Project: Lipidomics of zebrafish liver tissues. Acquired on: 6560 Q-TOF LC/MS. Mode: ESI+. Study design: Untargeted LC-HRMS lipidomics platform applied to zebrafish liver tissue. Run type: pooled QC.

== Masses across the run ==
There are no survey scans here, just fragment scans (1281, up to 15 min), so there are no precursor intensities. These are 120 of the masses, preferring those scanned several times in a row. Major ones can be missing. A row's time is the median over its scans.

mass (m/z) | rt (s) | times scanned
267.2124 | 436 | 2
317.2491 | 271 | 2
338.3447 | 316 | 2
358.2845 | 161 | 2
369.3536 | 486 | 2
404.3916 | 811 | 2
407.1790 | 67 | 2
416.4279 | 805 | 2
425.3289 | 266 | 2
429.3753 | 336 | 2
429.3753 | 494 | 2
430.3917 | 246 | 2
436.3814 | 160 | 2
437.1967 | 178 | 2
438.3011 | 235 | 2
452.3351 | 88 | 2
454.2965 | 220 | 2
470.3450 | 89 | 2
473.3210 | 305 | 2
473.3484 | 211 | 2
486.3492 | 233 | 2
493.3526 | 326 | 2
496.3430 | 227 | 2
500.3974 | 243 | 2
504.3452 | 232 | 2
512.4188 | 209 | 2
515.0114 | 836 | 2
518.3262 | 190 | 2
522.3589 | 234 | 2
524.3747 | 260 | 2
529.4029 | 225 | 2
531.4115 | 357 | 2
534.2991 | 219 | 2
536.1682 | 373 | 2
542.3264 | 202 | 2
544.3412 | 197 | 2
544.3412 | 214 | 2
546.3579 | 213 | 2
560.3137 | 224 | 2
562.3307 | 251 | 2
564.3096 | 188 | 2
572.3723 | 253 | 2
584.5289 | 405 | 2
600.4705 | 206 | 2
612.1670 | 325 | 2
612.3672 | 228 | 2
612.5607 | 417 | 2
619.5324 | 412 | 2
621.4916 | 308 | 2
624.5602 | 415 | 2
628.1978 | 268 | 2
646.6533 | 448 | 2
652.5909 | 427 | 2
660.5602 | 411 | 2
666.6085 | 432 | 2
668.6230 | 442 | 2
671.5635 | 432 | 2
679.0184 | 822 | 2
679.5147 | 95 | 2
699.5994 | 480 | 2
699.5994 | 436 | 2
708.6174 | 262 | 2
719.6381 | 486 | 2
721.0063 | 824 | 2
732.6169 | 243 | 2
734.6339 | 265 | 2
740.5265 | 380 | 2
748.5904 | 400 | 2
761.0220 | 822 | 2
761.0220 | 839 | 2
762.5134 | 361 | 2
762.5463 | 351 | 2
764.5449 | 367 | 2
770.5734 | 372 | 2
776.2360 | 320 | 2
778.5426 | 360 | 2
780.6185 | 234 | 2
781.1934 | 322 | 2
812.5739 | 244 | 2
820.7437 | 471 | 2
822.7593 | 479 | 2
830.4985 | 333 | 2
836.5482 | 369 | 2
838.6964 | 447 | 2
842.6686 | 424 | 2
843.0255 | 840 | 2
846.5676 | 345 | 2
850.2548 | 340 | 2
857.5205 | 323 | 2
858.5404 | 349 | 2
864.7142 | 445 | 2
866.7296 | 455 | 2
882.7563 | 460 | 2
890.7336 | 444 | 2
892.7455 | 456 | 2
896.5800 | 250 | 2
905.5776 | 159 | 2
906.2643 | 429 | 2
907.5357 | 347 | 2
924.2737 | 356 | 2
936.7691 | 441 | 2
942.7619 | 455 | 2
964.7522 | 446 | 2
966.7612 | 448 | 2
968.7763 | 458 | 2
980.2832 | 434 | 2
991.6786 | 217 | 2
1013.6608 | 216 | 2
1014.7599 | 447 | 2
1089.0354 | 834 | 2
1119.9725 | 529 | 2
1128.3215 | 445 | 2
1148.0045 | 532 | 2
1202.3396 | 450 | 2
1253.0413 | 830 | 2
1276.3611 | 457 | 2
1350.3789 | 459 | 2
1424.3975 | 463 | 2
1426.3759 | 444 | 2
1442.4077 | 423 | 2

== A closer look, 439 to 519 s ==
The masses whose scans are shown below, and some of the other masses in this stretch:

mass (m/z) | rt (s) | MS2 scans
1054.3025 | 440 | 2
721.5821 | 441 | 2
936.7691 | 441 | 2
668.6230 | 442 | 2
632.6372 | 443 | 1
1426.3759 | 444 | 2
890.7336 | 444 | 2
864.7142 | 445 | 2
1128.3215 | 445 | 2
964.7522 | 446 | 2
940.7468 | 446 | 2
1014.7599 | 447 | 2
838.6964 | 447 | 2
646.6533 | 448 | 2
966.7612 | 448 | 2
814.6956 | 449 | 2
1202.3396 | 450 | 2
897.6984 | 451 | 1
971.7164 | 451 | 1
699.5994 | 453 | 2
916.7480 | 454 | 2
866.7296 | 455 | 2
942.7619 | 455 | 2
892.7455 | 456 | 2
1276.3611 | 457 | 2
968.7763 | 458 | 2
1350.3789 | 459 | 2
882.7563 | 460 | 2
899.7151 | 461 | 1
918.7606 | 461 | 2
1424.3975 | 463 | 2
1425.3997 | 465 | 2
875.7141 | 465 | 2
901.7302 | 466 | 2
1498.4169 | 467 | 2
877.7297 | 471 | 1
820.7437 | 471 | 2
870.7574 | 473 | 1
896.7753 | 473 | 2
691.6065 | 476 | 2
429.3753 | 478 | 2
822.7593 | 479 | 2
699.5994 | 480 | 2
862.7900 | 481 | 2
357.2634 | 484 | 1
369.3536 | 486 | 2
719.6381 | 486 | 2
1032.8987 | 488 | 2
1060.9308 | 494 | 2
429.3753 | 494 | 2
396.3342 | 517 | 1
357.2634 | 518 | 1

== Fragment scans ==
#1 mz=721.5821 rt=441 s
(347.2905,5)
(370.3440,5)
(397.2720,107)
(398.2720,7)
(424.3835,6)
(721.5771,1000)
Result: Best ion formula, uncertain: C42H82NaO5S+. Another ion of the same compound would help confirm this.

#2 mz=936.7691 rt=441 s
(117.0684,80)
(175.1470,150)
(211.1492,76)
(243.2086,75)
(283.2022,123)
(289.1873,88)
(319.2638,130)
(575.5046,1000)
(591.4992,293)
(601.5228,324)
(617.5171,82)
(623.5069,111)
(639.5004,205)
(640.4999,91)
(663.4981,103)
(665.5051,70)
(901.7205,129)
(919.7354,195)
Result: Best ion formula, uncertain: C59H102NO7+. (p = 0.55).
Peak formulas, by exact mass: 919.7354: C59H99O7+ (NH3 lost) | 663.4981: C43H67O5+ | 575.5046: C40H65NO+• | 175.1470: C13H19+

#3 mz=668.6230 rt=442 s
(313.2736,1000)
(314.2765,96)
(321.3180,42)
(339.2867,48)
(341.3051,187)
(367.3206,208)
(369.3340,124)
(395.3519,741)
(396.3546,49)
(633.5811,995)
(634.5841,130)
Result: [M+NH4]+ of DG 16:0_22:1, C41H78O5 (rule-based lipid annotation).
Peak formulas, by exact mass: 633.5811: C41H77O4+ (H2O + NH3 lost) | 395.3519: C25H47O3+ | 369.3340: C23H45O3+ | 367.3206: C23H43O3+ | 341.3051: C21H41O3+ | 313.2736: C19H37O3+

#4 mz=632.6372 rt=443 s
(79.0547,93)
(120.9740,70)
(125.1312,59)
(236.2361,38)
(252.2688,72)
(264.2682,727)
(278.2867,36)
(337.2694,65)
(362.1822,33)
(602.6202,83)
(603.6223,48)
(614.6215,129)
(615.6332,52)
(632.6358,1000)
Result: The fragments point to ceramide: Cer 18:1;O2/24:0, C42H83NO3, [M+H-H2O]+.
Peak formulas, by exact mass: 632.6358: C42H82NO2+ (precursor) | 614.6215: C42H80NO+ (H2O lost) | 602.6202: C41H80NO+ (CH2O lost) | 264.2682: C18H34N+ | 252.2688: C17H34N+ | 236.2361: C16H30N+ | 79.0547: C6H7+

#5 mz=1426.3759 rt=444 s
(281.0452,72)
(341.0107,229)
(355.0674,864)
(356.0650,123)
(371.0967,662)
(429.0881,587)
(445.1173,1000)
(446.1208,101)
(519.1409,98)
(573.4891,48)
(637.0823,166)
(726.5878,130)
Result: Likely siloxane background ion. (p = 0.95)

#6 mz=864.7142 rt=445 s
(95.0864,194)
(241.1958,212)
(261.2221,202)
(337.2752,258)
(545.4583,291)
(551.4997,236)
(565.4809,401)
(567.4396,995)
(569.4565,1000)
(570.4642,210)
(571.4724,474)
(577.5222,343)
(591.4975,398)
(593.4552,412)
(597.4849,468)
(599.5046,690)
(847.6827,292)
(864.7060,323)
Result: Ion formula C55H94NO6+; adduct and structure open. (p = 0.97).
Peak formulas, by exact mass: 864.7060: C55H94NO6+ (precursor) | 599.5046: C42H65NO+• | 597.4849: C39H65O4+ | 593.4552: C39H61O4+ | 591.4975: C37H67O5+ | 577.5222: C40H67NO+• | 571.4724: C37H63O4+ | 570.4642: C37H62O4+• | 569.4565: C37H61O4+ | 567.4396: C37H59O4+ | 565.4809: C35H65O5+ | 545.4583: C38H59NO+• | 337.2752: C24H35N+•

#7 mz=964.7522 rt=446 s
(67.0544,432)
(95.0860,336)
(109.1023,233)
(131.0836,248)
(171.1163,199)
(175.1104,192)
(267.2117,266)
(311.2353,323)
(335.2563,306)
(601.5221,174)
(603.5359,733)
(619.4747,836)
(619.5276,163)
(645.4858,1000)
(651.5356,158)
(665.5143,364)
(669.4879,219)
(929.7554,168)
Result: Small ions: 171.1163 C13H15+, 67.0544 C5H7+.

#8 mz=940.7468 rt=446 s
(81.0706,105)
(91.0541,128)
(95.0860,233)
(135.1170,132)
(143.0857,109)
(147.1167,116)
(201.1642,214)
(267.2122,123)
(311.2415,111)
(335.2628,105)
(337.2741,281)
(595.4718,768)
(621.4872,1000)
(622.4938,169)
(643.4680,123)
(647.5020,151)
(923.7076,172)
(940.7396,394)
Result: [M+NH4]+ of TG 58:12, C61H94O6 (rule-based lipid annotation).
Peak formulas, by exact mass: 940.7396: C61H98NO6+ (precursor) | 923.7076: C61H95O6+ (NH3 lost) | 647.5020: C43H67O4+ | 622.4938: C41H66O4+• | 621.4872: C41H65O4+ | 595.4718: C39H63O4+ | 337.2741: C21H37O3+ | 201.1642: C15H21+ | 147.1167: C11H15+ | 143.0857: C11H11+ | 135.1170: C10H15+ | 95.0860: C7H11+ | 91.0541: C7H7+ | 81.0706: C6H9+

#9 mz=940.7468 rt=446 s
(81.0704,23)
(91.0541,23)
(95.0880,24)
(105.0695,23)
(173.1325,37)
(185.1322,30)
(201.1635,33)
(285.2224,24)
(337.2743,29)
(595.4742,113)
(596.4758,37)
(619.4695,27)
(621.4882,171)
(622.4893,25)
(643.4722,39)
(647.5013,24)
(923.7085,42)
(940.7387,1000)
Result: Best ion formula, uncertain: C61H98NO6+. (p = 0.89). Class: Glycerolipids.
Peak formulas, by exact mass: 940.7387: C61H98NO6+ (precursor) | 923.7085: C61H95O6+ (NH3 lost) | 647.5013: C43H67O4+ | 643.4722: C43H63O4+ | 621.4882: C41H65O4+ | 619.4695: C41H63O4+ | 595.4742: C42H61NO+• | 337.2743: C24H35N+• | 201.1635: C15H21+ | 185.1322: C14H17+ | 173.1325: C13H17+ | 105.0695: C8H9+ | 91.0541: C7H7+ | 81.0704: C6H9+

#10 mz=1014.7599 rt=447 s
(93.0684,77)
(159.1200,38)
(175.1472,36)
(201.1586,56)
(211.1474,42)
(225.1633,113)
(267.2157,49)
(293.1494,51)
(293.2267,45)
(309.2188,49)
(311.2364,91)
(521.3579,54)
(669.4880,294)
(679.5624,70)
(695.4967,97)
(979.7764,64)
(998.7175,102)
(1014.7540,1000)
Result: Best ion formula, uncertain: C67H100NO6+. (p = 0.56).
Peak formulas, by exact mass: 1014.7540: C67H100NO6+ (precursor) | 998.7175: C66H96NO6+ (CH4 lost) | 679.5624: C45H75O4+ | 669.4880: C45H65O4+ | 311.2364: C22H31O+ | 293.2267: C22H29+ | 225.1633: C17H21+ | 211.1474: C16H19+ | 175.1472: C13H19+

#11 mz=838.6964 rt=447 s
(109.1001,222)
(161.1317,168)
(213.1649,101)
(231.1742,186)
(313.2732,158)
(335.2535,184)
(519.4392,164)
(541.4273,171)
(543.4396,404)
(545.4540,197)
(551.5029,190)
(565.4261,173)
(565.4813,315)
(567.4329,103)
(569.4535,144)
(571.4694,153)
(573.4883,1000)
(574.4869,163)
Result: [M+NH4]+ of TG 50:7, C53H88O6 (rule-based lipid annotation).
Peak formulas, by exact mass: 573.4883: C37H65O4+ | 571.4694: C37H63O4+ | 569.4535: C37H61O4+ | 565.4813: C35H65O5+ | 551.5029: C35H67O4+ | 545.4540: C35H61O4+ | 543.4396: C35H59O4+ | 519.4392: C33H59O4+ | 313.2732: C19H37O3+ | 231.1742: C16H23O+ | 161.1317: C12H17+ | 109.1001: C8H13+

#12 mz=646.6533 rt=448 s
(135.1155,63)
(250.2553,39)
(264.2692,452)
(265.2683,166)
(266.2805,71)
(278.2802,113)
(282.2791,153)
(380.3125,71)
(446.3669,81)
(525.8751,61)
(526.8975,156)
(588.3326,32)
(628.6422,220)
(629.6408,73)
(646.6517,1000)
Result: Fragments are those of a ceramide. Mass fits Cer 18:1;O2/25:0, C43H85NO3, as [M+H-H2O]+.
Peak formulas, by exact mass: 646.6517: C43H84NO2+ (precursor) | 282.2791: C18H36NO+ | 135.1155: C10H15+

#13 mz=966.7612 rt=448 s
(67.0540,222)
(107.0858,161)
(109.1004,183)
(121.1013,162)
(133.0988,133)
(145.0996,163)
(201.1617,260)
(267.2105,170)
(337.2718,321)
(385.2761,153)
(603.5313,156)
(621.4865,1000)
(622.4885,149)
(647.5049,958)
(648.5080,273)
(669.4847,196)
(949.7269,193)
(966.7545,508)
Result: Ion formula C63H100NO6+; adduct and structure open. (p = 0.99).
Peak formulas, by exact mass: 966.7545: C63H100NO6+ (precursor) | 949.7269: C63H97O6+ (NH3 lost) | 669.4847: C45H65O4+ | 647.5049: C46H65NO+• | 621.4865: C41H65O4+ | 603.5313: C39H71O4+ | 385.2761: C28H35N+• | 337.2718: C21H37O3+ | 267.2105: C20H27+ | 121.1013: C9H13+ | 109.1004: C8H13+ | 107.0858: C8H11+ | 67.0540: C5H7+

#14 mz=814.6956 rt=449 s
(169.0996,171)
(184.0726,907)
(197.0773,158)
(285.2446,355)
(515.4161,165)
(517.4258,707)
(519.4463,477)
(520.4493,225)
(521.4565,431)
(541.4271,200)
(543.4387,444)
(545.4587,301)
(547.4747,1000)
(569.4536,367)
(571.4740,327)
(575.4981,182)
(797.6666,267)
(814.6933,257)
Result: The ion is best explained as C51H92NO6+.
Peak formulas, by exact mass: 814.6933: C51H92NO6+ (precursor) | 797.6666: C51H89O6+ (NH3 lost) | 569.4536: C37H61O4+ | 543.4387: C35H59O4+ | 521.4565: C33H61O4+ | 517.4258: C33H57O4+ | 285.2446: C20H31N+•

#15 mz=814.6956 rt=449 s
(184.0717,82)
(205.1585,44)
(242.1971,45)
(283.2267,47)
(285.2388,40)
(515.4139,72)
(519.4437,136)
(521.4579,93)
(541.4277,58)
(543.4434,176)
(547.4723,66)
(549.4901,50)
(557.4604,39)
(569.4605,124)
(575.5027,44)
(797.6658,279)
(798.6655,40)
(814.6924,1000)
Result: Best ion formula, uncertain: C51H92NO6+. (p = 0.89).
Peak formulas, by exact mass: 814.6924: C51H92NO6+ (precursor) | 797.6658: C51H89O6+ (NH3 lost) | 575.5027: C37H67O4+ | 549.4901: C38H63NO+• | 547.4723: C35H63O4+ | 521.4579: C36H59NO+• | 283.2267: C17H31O3+ | 205.1585: C14H21O+

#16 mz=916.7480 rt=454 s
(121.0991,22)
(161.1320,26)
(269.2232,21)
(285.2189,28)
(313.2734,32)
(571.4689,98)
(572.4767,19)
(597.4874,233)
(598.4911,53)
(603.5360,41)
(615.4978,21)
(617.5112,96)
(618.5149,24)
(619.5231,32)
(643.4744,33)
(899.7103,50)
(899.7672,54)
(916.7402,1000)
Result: Level 3: TG 56:10 | C59H94O6 | [M+NH4]+.
Peak formulas, by exact mass: 916.7402: C59H98NO6+ (precursor) | 899.7103: C59H95O6+ (NH3 lost) | 617.5112: C39H69O5+ | 615.4978: C39H67O5+ | 603.5360: C42H69NO+• | 597.4874: C39H65O4+ | 571.4689: C37H63O4+ | 313.2734: C19H37O3+ | 161.1320: C12H17+

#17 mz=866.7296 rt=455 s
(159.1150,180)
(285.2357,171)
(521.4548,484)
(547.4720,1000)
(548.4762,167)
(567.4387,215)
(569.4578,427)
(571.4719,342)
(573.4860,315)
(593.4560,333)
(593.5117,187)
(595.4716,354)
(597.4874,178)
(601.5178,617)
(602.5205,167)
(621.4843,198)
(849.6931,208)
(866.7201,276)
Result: triacylglycerol; TG 52:7; C55H92O6; [M+NH4]+.
Peak formulas, by exact mass: 866.7201: C55H96NO6+ (precursor) | 849.6931: C55H93O6+ (NH3 lost) | 621.4843: C41H65O4+ | 601.5178: C39H69O4+ | 597.4874: C39H65O4+ | 595.4716: C39H63O4+ | 593.5117: C37H69O5+ | 593.4560: C39H61O4+ | 573.4860: C37H65O4+ | 571.4719: C37H63O4+ | 567.4387: C37H59O4+ | 547.4720: C35H63O4+ | 521.4548: C33H61O4+

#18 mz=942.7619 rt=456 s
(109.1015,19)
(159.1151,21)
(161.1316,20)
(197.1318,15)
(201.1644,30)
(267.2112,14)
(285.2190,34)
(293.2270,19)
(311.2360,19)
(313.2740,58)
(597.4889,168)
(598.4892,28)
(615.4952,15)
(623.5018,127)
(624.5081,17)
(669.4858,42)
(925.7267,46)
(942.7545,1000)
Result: Ion formula C61H100NO6+; adduct and structure open. (p = 0.99). Class: Glycerolipids.
Peak formulas, by exact mass: 942.7545: C61H100NO6+ (precursor) | 925.7267: C61H97O6+ (NH3 lost) | 669.4858: C45H65O4+ | 623.5018: C41H67O4+ | 615.4952: C39H67O5+ | 597.4889: C42H63NO+• | 313.2740: C19H37O3+ | 311.2360: C22H31O+ | 197.1318: C15H17+ | 161.1316: C12H17+ | 109.1015: C8H13+

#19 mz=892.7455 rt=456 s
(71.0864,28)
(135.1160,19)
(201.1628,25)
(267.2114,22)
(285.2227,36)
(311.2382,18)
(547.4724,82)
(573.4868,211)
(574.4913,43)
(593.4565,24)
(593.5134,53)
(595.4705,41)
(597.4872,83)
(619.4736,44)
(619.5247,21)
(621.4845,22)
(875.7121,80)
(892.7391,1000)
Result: [M+NH4]+ of TG 54:8, C57H94O6 (rule-based lipid annotation).
Peak formulas, by exact mass: 892.7391: C57H98NO6+ (precursor) | 875.7121: C57H95O6+ (NH3 lost) | 621.4845: C41H65O4+ | 597.4872: C39H65O4+ | 595.4705: C39H63O4+ | 593.5134: C37H69O5+ | 593.4565: C39H61O4+ | 573.4868: C37H65O4+ | 547.4724: C35H63O4+ | 201.1628: C15H21+ | 135.1160: C10H15+

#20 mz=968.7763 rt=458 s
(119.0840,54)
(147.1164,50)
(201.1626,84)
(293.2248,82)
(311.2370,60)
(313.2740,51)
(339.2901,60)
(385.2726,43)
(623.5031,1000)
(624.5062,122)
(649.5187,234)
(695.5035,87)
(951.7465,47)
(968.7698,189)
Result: [M+NH4]+ of TG 60:12, C63H98O6 (rule-based lipid annotation).
Peak formulas, by exact mass: 968.7698: C63H102NO6+ (precursor) | 695.5035: C47H67O4+ | 649.5187: C43H69O4+ | 623.5031: C41H67O4+ | 385.2726: C25H37O3+ | 313.2740: C19H37O3+ | 311.2370: C22H31O+ | 293.2248: C22H29+ | 201.1626: C15H21+ | 147.1164: C11H15+

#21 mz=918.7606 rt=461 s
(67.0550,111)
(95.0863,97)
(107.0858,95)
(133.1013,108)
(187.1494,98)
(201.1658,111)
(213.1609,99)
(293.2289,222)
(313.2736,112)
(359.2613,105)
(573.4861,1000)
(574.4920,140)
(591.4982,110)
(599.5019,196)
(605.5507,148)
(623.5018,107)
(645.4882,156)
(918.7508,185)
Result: [M+NH4]+ of TG 56:9, C59H96O6 (rule-based lipid annotation).
Peak formulas, by exact mass: 918.7508: C59H100NO6+ (precursor) | 645.4882: C43H65O4+ | 623.5018: C41H67O4+ | 605.5507: C39H73O4+ | 599.5019: C39H67O4+ | 591.4982: C37H67O5+ | 573.4861: C37H65O4+ | 359.2613: C26H33N+• | 313.2736: C19H37O3+ | 133.1013: C10H13+ | 107.0858: C8H11+ | 67.0550: C5H7+

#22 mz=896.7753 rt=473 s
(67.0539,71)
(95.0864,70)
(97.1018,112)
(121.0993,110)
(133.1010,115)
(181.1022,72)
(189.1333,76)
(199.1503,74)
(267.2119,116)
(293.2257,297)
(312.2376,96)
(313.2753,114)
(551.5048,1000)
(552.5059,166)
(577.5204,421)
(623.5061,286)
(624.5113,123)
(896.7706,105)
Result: Ion formula C57H102NO6+; adduct and structure open. (p = 1.00).
Peak formulas, by exact mass: 896.7706: C57H102NO6+ (precursor) | 577.5204: C40H67NO+• | 551.5048: C38H65NO+• | 313.2753: C22H35N+• | 293.2257: C22H29+ | 133.1010: C10H13+ | 97.1018: C7H13+ | 67.0539: C5H7+

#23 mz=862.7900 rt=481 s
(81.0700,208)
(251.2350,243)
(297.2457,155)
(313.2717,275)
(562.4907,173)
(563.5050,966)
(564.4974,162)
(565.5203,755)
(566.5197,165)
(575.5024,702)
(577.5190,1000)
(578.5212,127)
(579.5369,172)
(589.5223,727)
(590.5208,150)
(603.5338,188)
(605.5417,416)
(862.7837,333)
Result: [M+NH4]+ of TG 51:2, C54H100O6 (rule-based lipid annotation).
Peak formulas, by exact mass: 862.7837: C54H104NO6+ (precursor) | 603.5338: C39H71O4+ | 577.5190: C37H69O4+ | 575.5024: C37H67O4+ | 564.4974: C35H66NO4+ | 81.0700: C6H9+

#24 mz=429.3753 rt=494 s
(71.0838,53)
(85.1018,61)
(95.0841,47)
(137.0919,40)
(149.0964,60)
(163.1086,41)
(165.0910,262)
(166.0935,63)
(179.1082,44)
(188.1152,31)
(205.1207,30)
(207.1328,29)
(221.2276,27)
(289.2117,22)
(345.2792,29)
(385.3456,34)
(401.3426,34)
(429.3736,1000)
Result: Ion formula C29H49O2+; adduct and structure open. (p = 0.99).
Peak formulas, by exact mass: 429.3736: C29H49O2+ (precursor) | 385.3456: C27H45O+ (C2H4O lost) | 345.2792: C23H37O2+ (C6H12 lost) | 165.0910: C10H13O2+ | 149.0964: C10H13O+ | 85.1018: C6H13+

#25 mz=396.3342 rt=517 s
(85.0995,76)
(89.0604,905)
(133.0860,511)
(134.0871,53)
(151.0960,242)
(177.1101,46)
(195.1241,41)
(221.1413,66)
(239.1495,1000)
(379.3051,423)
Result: Likely formula C20H42O6 ([M+NH4]+, ion C20H46NO6+). (p = 0.99).
Candidates for C20H42O6 [M+NH4]+, with the chance of each: 0.56 2-[2-[2-[2-(2-decoxyethoxy)ethoxy]ethoxy]ethoxy]ethanol, CCCCCCCCCCOCCOCCOCCOCCOCCO | 0.06 CCCCC(C)CCCCOCCOCCOCCOCCOCCO | 0.04 CCCCCC(CCC)COCCOCCOCCOCCOCCO | 0.34 other
Peak formulas, by exact mass: 379.3051: C20H43O6+ (NH3 lost) | 151.0960: C6H15O4+ | 133.0860: C6H13O3+ | 89.0604: C4H9O2+

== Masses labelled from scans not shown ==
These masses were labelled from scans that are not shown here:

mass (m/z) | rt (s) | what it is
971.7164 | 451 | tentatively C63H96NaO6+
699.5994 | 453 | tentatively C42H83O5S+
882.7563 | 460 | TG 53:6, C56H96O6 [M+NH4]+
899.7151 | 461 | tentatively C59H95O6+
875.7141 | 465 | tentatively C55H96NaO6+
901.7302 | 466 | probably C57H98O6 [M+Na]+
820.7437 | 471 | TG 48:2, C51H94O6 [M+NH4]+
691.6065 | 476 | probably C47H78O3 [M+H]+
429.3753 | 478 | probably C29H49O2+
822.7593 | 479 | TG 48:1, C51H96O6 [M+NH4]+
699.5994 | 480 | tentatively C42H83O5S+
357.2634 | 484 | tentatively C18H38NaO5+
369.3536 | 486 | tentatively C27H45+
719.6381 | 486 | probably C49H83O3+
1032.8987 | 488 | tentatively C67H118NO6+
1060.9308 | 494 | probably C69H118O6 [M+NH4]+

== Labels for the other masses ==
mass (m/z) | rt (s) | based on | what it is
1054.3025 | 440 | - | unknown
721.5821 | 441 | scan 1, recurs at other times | tentatively C42H82NaO5S+ (perhaps background, or a peak's tail)
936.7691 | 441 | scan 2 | tentatively C59H102NO7+
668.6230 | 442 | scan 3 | DG 16:0_22:1, C41H78O5 [M+NH4]+
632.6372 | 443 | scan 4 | Cer 18:1;O2/24:0, C42H83NO3 [M+H-H2O]+
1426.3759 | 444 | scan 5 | probably a siloxane background ion
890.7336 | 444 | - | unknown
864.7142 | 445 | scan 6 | C55H94NO6+
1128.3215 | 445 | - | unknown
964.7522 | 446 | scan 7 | unknown
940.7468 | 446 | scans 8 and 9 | TG 58:12, C61H94O6 [M+NH4]+
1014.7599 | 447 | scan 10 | tentatively C67H100NO6+
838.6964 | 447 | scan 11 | TG 50:7, C53H88O6 [M+NH4]+
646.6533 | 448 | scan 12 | Cer 18:1;O2/25:0, C43H85NO3 [M+H-H2O]+
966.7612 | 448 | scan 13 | C63H100NO6+
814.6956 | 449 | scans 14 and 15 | C51H92NO6+
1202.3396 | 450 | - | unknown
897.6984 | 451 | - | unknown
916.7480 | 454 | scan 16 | TG 56:10, C59H94O6 [M+NH4]+
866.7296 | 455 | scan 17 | TG 52:7, C55H92O6 [M+NH4]+
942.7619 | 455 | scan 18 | C61H100NO6+
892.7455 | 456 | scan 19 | TG 54:8, C57H94O6 [M+NH4]+
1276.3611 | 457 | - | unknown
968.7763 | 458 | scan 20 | TG 60:12, C63H98O6 [M+NH4]+
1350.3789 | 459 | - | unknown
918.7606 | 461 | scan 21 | TG 56:9, C59H96O6 [M+NH4]+
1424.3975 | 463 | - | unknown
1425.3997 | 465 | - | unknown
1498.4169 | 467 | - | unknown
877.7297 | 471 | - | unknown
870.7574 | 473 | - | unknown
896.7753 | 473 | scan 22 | C57H102NO6+
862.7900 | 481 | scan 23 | TG 51:2, C54H100O6 [M+NH4]+
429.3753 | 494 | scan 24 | C29H49O2+
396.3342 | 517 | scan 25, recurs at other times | probably C20H42O6 [M+NH4]+ (perhaps background, or a peak's tail)
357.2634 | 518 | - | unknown